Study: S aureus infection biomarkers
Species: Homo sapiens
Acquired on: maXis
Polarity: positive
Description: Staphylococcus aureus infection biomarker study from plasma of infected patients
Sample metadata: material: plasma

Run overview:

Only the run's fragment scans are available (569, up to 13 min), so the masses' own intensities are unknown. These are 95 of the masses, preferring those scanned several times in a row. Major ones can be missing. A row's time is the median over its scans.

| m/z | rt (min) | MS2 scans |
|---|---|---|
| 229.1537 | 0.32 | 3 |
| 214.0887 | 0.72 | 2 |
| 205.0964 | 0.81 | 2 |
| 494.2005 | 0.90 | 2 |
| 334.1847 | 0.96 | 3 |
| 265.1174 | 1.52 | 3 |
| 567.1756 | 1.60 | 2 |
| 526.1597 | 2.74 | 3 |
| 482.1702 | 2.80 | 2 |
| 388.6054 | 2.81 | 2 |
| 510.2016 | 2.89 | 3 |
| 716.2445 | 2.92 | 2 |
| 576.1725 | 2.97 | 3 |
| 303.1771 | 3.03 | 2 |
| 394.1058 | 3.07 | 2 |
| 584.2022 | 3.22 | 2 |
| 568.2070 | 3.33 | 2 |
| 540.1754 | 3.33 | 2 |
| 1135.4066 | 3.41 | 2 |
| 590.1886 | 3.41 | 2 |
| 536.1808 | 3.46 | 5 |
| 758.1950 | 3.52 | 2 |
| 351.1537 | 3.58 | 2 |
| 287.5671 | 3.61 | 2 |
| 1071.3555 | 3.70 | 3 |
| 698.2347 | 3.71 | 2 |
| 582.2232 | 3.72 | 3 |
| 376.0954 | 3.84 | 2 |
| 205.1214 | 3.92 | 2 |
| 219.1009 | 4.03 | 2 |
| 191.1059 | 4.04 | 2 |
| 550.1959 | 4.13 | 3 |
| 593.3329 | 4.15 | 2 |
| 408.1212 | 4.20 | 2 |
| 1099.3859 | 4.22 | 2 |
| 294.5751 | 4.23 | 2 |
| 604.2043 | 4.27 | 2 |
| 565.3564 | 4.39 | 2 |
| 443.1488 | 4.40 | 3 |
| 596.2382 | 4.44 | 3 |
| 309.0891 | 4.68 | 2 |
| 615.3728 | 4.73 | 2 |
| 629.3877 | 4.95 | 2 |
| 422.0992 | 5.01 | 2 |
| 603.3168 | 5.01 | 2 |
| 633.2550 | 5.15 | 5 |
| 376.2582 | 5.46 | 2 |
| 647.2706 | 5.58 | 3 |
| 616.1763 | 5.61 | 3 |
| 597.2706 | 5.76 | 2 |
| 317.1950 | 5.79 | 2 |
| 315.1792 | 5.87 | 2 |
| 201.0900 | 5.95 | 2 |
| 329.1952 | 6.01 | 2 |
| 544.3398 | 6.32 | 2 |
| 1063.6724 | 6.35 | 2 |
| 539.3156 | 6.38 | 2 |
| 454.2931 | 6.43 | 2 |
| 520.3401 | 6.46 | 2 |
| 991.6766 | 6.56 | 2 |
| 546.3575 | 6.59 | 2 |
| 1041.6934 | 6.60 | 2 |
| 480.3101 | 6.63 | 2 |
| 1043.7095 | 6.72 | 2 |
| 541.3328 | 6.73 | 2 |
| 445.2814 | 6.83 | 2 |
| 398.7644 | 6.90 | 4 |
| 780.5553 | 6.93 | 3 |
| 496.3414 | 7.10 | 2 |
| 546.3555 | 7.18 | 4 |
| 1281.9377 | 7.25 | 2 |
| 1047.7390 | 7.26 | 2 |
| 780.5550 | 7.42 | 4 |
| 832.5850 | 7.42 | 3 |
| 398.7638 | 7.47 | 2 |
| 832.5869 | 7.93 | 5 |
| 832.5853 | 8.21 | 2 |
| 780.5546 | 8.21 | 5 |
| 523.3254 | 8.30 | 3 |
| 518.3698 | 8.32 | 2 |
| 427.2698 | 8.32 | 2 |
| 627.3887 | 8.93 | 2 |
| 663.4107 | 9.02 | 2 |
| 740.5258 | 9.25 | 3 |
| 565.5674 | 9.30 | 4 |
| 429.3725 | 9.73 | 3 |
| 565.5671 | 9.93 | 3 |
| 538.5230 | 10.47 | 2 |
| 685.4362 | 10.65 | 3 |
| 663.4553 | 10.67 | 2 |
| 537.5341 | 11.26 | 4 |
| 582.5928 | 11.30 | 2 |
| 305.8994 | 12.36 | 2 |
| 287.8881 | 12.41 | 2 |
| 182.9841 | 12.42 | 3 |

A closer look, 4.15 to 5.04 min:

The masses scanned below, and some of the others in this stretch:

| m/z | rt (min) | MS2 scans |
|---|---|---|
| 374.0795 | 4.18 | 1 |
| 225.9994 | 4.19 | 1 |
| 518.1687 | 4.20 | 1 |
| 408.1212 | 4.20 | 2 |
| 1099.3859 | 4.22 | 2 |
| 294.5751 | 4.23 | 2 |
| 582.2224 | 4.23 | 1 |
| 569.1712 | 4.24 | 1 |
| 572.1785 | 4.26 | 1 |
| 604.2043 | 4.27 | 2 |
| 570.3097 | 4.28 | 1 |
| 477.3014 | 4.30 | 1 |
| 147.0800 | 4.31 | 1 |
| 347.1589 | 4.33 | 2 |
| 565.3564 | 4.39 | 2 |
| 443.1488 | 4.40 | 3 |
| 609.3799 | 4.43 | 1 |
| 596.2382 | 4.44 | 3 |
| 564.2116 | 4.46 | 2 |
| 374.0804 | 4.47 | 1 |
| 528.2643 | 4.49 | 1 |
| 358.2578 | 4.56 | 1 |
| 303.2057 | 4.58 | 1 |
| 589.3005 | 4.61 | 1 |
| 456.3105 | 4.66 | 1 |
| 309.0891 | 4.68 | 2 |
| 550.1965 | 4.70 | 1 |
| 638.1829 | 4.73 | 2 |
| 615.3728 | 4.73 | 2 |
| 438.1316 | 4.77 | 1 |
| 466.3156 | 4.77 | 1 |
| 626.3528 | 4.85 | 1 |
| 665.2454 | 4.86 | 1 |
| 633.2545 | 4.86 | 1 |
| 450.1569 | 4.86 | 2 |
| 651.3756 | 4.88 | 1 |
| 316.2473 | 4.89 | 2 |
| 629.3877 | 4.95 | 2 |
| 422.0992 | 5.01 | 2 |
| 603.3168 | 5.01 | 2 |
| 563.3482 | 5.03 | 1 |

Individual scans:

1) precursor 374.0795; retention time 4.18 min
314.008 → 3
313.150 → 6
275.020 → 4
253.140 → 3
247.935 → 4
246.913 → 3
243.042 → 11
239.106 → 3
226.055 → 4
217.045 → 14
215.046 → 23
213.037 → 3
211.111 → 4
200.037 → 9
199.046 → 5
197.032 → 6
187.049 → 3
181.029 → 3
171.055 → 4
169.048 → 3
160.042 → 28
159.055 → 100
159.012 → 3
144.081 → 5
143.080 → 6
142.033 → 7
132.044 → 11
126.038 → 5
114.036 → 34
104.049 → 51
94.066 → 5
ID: Candidate ion formulas, none certain: C17H16N3O5S+, score 0.57. If right, neutral C17H15N3O5S, [M+H]+. If C17H16N3O5S+: fragments: 211.111 C15H15O+, 200.037 C8H10NO3S+, 160.042 C6H10NO2S+, 159.055 C9H7N2O+, 144.081 C10H10N+, 142.033 C6H8NOS+, 132.044 C8H6NO+, 114.036 C5H8NS+, 104.049 C7H6N+, 94.066 C6H8N+.

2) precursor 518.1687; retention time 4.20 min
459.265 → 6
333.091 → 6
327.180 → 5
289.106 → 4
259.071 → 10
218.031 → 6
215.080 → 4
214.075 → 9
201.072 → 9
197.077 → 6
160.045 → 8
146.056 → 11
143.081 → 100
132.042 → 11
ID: [M+H]+ of C23H27N5O7S; probably piperacillin, CCN1CCN(C(=O)NC(C(=O)NC2C(=O)N3C2SC(C)(C)C3C(=O)O)c2ccccc2)C(=O)C1=O or a near isomer. Class: Carboxylic acids and derivatives.
Fragment ions:
- 143.081: C6H11N2O2+
- 146.056: C4H8N3O3+
- 197.077: C5H13N2O6+

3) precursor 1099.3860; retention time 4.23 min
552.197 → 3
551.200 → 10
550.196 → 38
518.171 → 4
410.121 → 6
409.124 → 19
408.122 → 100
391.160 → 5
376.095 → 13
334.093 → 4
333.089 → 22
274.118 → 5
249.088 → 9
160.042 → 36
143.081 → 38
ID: Tentative composition C48H63N10O16S2+.
Fragment ions:
- 143.081: C6H11N2O2+
- 160.042: C6H10NO2S+

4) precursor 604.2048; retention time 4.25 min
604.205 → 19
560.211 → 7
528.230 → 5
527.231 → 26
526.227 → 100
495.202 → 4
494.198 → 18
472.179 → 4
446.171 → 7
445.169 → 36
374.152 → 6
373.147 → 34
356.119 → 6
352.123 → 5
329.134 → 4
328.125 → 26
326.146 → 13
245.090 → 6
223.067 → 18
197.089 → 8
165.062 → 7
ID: Candidate ion formulas, none certain: C26H38NO13S+, score 0.20.

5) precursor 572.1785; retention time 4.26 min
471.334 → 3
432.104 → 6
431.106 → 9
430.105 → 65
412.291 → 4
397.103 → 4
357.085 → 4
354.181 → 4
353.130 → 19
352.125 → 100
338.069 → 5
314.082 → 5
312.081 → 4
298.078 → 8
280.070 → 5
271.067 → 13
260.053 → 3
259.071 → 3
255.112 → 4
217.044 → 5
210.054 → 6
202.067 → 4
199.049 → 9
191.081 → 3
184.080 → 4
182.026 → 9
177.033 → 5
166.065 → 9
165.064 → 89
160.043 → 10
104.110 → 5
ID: [M+Na]+ of C24H31N5O8S; a weak lead is CCN1CCN(C(=O)NC(C(=O)NC(C(=O)OC)C2NC(C(=O)O)C(C)(C)S2)c2ccccc2)C(=O)C1=O or something close to it.

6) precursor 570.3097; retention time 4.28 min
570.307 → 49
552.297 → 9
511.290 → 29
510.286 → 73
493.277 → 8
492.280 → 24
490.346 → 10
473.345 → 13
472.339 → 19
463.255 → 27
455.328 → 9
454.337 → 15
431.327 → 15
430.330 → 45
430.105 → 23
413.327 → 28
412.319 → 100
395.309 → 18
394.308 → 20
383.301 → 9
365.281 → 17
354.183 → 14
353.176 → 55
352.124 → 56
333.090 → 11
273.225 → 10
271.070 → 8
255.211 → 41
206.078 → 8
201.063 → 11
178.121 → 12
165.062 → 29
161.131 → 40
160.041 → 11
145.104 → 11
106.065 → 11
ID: C29H48NO8S+; most likely C29H47NO8S as [M+H]+. No structure assigned. Class: Steroids and steroid derivatives.
Fragment ions:
- 106.065: C7H8N+
- 145.104: C8H17S+
- 160.041: C6H10NO2S+
- 161.131: C12H17+
- 178.121: C11H16NO+
- 273.225: C16H33OS+
- 352.124: C17H22NO5S+
- 353.176: C19H29O4S+
- 365.281: C26H37O+
- 454.337: C26H48NO3S+ (C3O5 lost)
- 472.339: C29H46NO4+ (H2O4S lost)
- 490.346: C29H48NO5+ (SO3 lost)
- 492.280: C27H42NO5S+ (C2H6O3 lost)
- 510.286: C27H44NO6S+ (C2H4O2 lost)
- 552.297: C29H46NO7S+ (H2O lost)
- 570.307: precursor

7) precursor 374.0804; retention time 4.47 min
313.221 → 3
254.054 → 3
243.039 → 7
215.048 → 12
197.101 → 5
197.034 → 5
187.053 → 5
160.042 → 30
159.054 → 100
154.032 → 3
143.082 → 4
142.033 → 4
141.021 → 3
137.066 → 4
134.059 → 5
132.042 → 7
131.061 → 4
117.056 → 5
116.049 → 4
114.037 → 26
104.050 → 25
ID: Candidate ion formulas, none certain: C17H16N3O5S+, score 0.52. If right, neutral C17H15N3O5S, [M+H]+. If C17H16N3O5S+: peaks explained: 243.039 C12H7N2O4+, 160.042 C6H10NO2S+, 159.054 C9H7N2O+, 142.033 C6H8NOS+, 134.059 C8H8NO+, 114.037 C5H8NS+, 104.050 C7H6N+.

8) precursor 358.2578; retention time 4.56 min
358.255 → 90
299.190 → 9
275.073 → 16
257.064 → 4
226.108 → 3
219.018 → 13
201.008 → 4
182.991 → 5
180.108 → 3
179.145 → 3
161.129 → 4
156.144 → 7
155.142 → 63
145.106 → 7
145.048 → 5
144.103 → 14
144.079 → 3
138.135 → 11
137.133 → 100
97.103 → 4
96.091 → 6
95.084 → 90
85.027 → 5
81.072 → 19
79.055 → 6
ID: C19H36NO5+; most likely C19H35NO5 as [M+H]+. No structure assigned.
Fragment ions:
- 79.055: C6H7+
- 85.027: C4H5O2+
- 95.084: C7H11+
- 97.103: C7H13+
- 137.133: C10H17+
- 144.103: C7H14NO2+
- 145.048: C6H9O4+
- 155.142: C10H19O+
- 358.255: precursor

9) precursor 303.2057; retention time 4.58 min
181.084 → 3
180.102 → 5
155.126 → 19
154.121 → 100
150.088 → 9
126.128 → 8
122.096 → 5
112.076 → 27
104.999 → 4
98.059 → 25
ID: C18H27N2O2+; most likely C18H26N2O2 as [M+H]+. No structure assigned.
Fragment ions:
- 98.059: C5H8NO+
- 112.076: C6H10NO+ (C12H17NO lost)
- 122.096: C8H12N+ (C10H15NO2 lost)
- 126.128: C8H16N+ (C10H11NO2 lost)
- 154.121: C9H16NO+ (C9H11NO lost)
- 180.102: C10H14NO2+ (C8H13N lost)

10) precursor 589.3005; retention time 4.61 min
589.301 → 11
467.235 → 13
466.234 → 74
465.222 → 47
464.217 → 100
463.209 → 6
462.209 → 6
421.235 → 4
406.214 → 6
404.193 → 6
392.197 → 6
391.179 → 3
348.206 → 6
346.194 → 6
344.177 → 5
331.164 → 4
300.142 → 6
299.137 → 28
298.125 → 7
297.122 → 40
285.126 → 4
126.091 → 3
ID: C33H41N4O6+; most likely C33H40N4O6 as [M+H]+. No structure assigned. Class: Tetrapyrroles and derivatives.
Chance of each structure for C33H40N4O6 [M+H]+:
- 0.44 CCC1=C(C)C(C=c2[nH]c(=Cc3[nH]c(CC4NC(=O)C(C)=C4CC)c(C)c3CCC(=O)O)c(CCC(=O)O)c2C)=NC1=O
- 0.56 none of these
Fragment ions:
- 297.122: C17H17N2O3+
- 348.206: C22H26N3O+
- 462.209: C31H28NO3+
- 463.209: C28H31O6+ (C5H10N4 lost)
- 589.301: precursor

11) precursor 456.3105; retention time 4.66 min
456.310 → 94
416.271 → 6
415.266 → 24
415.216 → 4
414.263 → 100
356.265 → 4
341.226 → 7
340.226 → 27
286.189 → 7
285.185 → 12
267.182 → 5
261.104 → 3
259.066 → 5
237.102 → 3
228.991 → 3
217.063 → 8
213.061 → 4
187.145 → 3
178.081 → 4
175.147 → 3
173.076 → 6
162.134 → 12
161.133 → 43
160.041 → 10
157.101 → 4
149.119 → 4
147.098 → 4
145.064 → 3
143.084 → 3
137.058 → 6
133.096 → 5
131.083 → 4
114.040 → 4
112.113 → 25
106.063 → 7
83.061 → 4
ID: Precursor loses C3H6 to 414.263. By mass alone: 112.113 C7H14N+.

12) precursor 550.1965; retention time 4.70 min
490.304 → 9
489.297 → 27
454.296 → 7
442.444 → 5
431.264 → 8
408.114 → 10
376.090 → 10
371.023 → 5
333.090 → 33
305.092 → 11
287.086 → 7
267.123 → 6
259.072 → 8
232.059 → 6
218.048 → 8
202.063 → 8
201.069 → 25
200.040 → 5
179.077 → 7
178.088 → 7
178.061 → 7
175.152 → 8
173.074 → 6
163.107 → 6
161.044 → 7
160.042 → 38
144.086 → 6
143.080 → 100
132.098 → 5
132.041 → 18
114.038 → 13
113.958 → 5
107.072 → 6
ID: [M+H]+ of C24H31N5O8S; a weak lead is CCN1CCN(C(=O)NC(C(=O)NC(C(=O)OC)C2NC(C(=O)O)C(C)(C)S2)c2ccccc2)C(=O)C1=O or something close to it. Class: Carboxylic acids and derivatives.
Fragment ions:
- 107.072: C4H11O3+
- 114.038: C5H8NS+
- 143.080: C6H11N2O2+
- 160.042: C6H10NO2S+
- 163.107: C6H15N2O3+
- 173.074: C7H13N2OS+
- 175.152: C10H23S+
- 178.061: C8H8N3O2+
- 178.088: C7H16NO2S+
- 179.077: C4H11N4O4+

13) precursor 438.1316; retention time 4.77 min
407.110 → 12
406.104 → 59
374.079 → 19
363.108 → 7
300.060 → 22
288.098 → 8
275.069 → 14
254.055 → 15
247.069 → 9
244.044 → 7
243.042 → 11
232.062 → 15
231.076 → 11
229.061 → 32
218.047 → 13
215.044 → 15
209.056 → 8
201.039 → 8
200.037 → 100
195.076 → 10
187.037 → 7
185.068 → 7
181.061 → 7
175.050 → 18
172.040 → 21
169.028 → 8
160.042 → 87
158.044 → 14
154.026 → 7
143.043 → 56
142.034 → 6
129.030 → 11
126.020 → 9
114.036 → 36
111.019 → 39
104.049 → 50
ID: C19H24N3O7S+; most likely C19H23N3O7S as [M+H]+. No structure assigned.
Fragment ions:
- 104.049: C7H6N+
- 111.019: C4H3N2O2+
- 114.036: C5H8NS+
- 126.020: C2H8NO3S+
- 129.030: C4H5N2O3+
- 142.034: C2H8NO6+
- 143.043: C5H7N2O3+
- 158.044: C6H8NO4+
- 160.042: C6H10NO2S+
- 175.050: C9H7N2O2+
- 181.061: C8H9N2O3+
- 195.076: C9H11N2O3+
- 200.037: C8H10NO3S+
- 215.044: C11H7N2O3+
- 218.047: C8H12NO4S+
- 231.076: C12H11N2O3+
- 247.069: C12H11N2O4+ (C7H13NO3S lost)
- 254.055: C13H8N3O3+
- 300.060: C14H10N3O5+
- 374.079: C17H16N3O5S+
- 406.104: C18H20N3O6S+ (CH4O lost)

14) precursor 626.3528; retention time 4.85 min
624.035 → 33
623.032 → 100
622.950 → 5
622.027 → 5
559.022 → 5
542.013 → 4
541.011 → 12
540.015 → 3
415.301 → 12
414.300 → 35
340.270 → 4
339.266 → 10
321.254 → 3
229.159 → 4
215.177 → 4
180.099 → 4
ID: C32H52NO11+; most likely C32H51NO11 as [M+H]+. No structure assigned. Much of the strong signal is not assigned to this ion.

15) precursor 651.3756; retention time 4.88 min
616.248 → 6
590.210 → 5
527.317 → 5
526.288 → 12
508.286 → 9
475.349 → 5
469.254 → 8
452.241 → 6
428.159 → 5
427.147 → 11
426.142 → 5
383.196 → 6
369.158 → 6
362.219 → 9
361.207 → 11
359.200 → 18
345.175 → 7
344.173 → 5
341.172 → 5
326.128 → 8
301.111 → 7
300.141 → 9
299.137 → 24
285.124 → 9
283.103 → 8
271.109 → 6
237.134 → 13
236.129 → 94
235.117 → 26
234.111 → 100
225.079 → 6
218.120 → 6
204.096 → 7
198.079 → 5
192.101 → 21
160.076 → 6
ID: Tentative composition C33H56NaO11+. This scan alone may not settle the call.

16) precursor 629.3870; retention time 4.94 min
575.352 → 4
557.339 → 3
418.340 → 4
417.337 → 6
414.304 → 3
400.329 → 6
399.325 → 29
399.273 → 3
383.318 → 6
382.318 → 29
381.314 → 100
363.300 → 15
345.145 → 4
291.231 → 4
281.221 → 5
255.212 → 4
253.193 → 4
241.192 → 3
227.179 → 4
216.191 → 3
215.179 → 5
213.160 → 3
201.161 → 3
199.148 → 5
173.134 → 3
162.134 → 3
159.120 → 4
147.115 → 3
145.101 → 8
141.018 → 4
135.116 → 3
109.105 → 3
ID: C33H57O11+; most likely C33H56O11 as [M+H]+. No structure assigned. Much of the strong signal is not assigned to this ion.

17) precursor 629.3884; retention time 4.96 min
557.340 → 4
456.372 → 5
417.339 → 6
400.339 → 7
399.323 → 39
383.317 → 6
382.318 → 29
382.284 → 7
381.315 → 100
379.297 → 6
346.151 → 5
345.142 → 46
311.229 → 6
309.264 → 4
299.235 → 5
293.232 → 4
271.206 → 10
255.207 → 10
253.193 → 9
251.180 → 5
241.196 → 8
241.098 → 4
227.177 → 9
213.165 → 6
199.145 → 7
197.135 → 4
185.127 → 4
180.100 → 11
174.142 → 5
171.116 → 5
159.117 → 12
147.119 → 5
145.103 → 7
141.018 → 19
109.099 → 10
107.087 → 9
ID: C33H57O11+; most likely C33H56O11 as [M+H]+. No structure assigned.

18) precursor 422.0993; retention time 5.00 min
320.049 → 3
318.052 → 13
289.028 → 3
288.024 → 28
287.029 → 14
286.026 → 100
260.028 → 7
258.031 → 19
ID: Likely O-Des[2-aminoethyl]-O-carboxymethyl dehydroamlodipine, CCOC(=O)c1c(COCC(=O)O)nc(C)c(C(=O)OC)c1-c1ccccc1Cl (C20H20ClNO7, [M+H]+). Class: Benzene and substituted derivatives.
Chance of each structure for C20H20ClNO7 [M+H]+:
- 0.88 O-Des[2-aminoethyl]-O-carboxymethyl dehydroamlodipine, CCOC(=O)c1c(COCC(=O)O)nc(C)c(C(=O)OC)c1-c1ccccc1Cl
- 0.12 none of these
Fragment ions:
- 258.031: C14H9ClNO2+ (C6H12O5 lost)
- 286.026: C15H9ClNO3+ (C5H12O4 lost)
- 318.052: C16H13ClNO4+ (C4H8O3 lost)

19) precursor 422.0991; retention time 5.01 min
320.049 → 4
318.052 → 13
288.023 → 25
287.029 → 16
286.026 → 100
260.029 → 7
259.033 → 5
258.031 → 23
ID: Likely O-Des[2-aminoethyl]-O-carboxymethyl dehydroamlodipine, CCOC(=O)c1c(COCC(=O)O)nc(C)c(C(=O)OC)c1-c1ccccc1Cl (C20H20ClNO7, [M+H]+). Class: Benzene and substituted derivatives.
Chance of each structure for C20H20ClNO7 [M+H]+:
- 0.88 O-Des[2-aminoethyl]-O-carboxymethyl dehydroamlodipine, CCOC(=O)c1c(COCC(=O)O)nc(C)c(C(=O)OC)c1-c1ccccc1Cl
- 0.12 none of these
Fragment ions:
- 258.031: C14H9ClNO2+ (C6H12O5 lost)
- 260.029: C10H11ClNO5+ (C10H10O2 lost)
- 286.026: C15H9ClNO3+ (C5H12O4 lost)
- 318.052: C16H13ClNO4+ (C4H8O3 lost)

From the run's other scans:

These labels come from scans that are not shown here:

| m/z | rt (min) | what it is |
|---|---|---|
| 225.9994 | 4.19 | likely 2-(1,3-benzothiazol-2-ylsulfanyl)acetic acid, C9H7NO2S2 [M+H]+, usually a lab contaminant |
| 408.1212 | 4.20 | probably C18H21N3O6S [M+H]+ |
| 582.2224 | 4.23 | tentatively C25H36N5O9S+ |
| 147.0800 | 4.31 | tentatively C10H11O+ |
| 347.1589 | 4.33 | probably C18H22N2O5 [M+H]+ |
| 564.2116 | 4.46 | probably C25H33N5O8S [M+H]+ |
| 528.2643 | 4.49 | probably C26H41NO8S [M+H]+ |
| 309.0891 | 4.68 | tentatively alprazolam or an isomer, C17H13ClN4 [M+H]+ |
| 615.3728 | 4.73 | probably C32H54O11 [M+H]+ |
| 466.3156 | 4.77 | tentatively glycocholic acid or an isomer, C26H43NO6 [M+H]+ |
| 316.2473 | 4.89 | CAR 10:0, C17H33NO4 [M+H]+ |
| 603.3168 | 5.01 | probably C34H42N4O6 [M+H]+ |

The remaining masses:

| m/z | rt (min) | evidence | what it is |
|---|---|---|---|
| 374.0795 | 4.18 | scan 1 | not assigned |
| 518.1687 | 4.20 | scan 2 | likely piperacillin or an isomer, C23H27N5O7S [M+H]+ |
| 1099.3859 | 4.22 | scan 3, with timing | probably [2M+H]+ of the molecule that gives 572.1785 (C24H31N5O8S) |
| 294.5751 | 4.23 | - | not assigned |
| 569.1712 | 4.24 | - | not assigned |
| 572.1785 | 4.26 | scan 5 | tentatively CCN1CCN(C(=O)NC(C(=O)NC(C(=O)OC)C2NC(C(=O)O)C(C)(C)S2)c2ccccc2)C(=O)C1=O or an isomer, C24H31N5O8S [M+Na]+ |
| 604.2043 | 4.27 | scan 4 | not assigned |
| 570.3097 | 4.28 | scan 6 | probably C29H47NO8S [M+H]+ |
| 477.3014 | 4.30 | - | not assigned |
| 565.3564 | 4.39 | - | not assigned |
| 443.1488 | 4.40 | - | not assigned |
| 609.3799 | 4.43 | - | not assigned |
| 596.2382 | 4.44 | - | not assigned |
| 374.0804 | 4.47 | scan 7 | not assigned |
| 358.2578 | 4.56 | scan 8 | probably C19H35NO5 [M+H]+ |
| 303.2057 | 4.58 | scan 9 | probably C18H26N2O2 [M+H]+ |
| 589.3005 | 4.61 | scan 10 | probably C33H40N4O6 [M+H]+ |
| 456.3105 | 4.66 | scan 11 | not assigned |
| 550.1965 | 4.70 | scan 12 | tentatively CCN1CCN(C(=O)NC(C(=O)NC(C(=O)OC)C2NC(C(=O)O)C(C)(C)S2)c2ccccc2)C(=O)C1=O or an isomer, C24H31N5O8S [M+H]+ |
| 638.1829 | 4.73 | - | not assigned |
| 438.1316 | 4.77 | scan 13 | probably C19H23N3O7S [M+H]+ |
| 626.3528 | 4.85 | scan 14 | probably C32H51NO11 [M+H]+ (the spectrum may be mixed) |
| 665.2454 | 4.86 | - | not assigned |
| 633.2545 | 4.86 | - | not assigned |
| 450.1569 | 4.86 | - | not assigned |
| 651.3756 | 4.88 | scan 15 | tentatively C33H56NaO11+ |
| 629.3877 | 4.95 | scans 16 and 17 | probably C33H56O11 [M+H]+ (the spectrum may be mixed) |
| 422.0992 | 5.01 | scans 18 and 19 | likely O-Des[2-aminoethyl]-O-carboxymethyl dehydroamlodipine, C20H20ClNO7 [M+H]+ |
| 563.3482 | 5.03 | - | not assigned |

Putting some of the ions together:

- At 4.26 min, 2 masses probably come from one molecule, tentatively CCN1CCN(C(=O)NC(C(=O)NC(C(=O)OC)C2NC(C(=O)O)C(C)(C)S2)c2ccccc2)C(=O)C1=O or an isomer (C24H31N5O8S): 572.1785 [M+Na]+ and 1099.3859 [2M+H]+.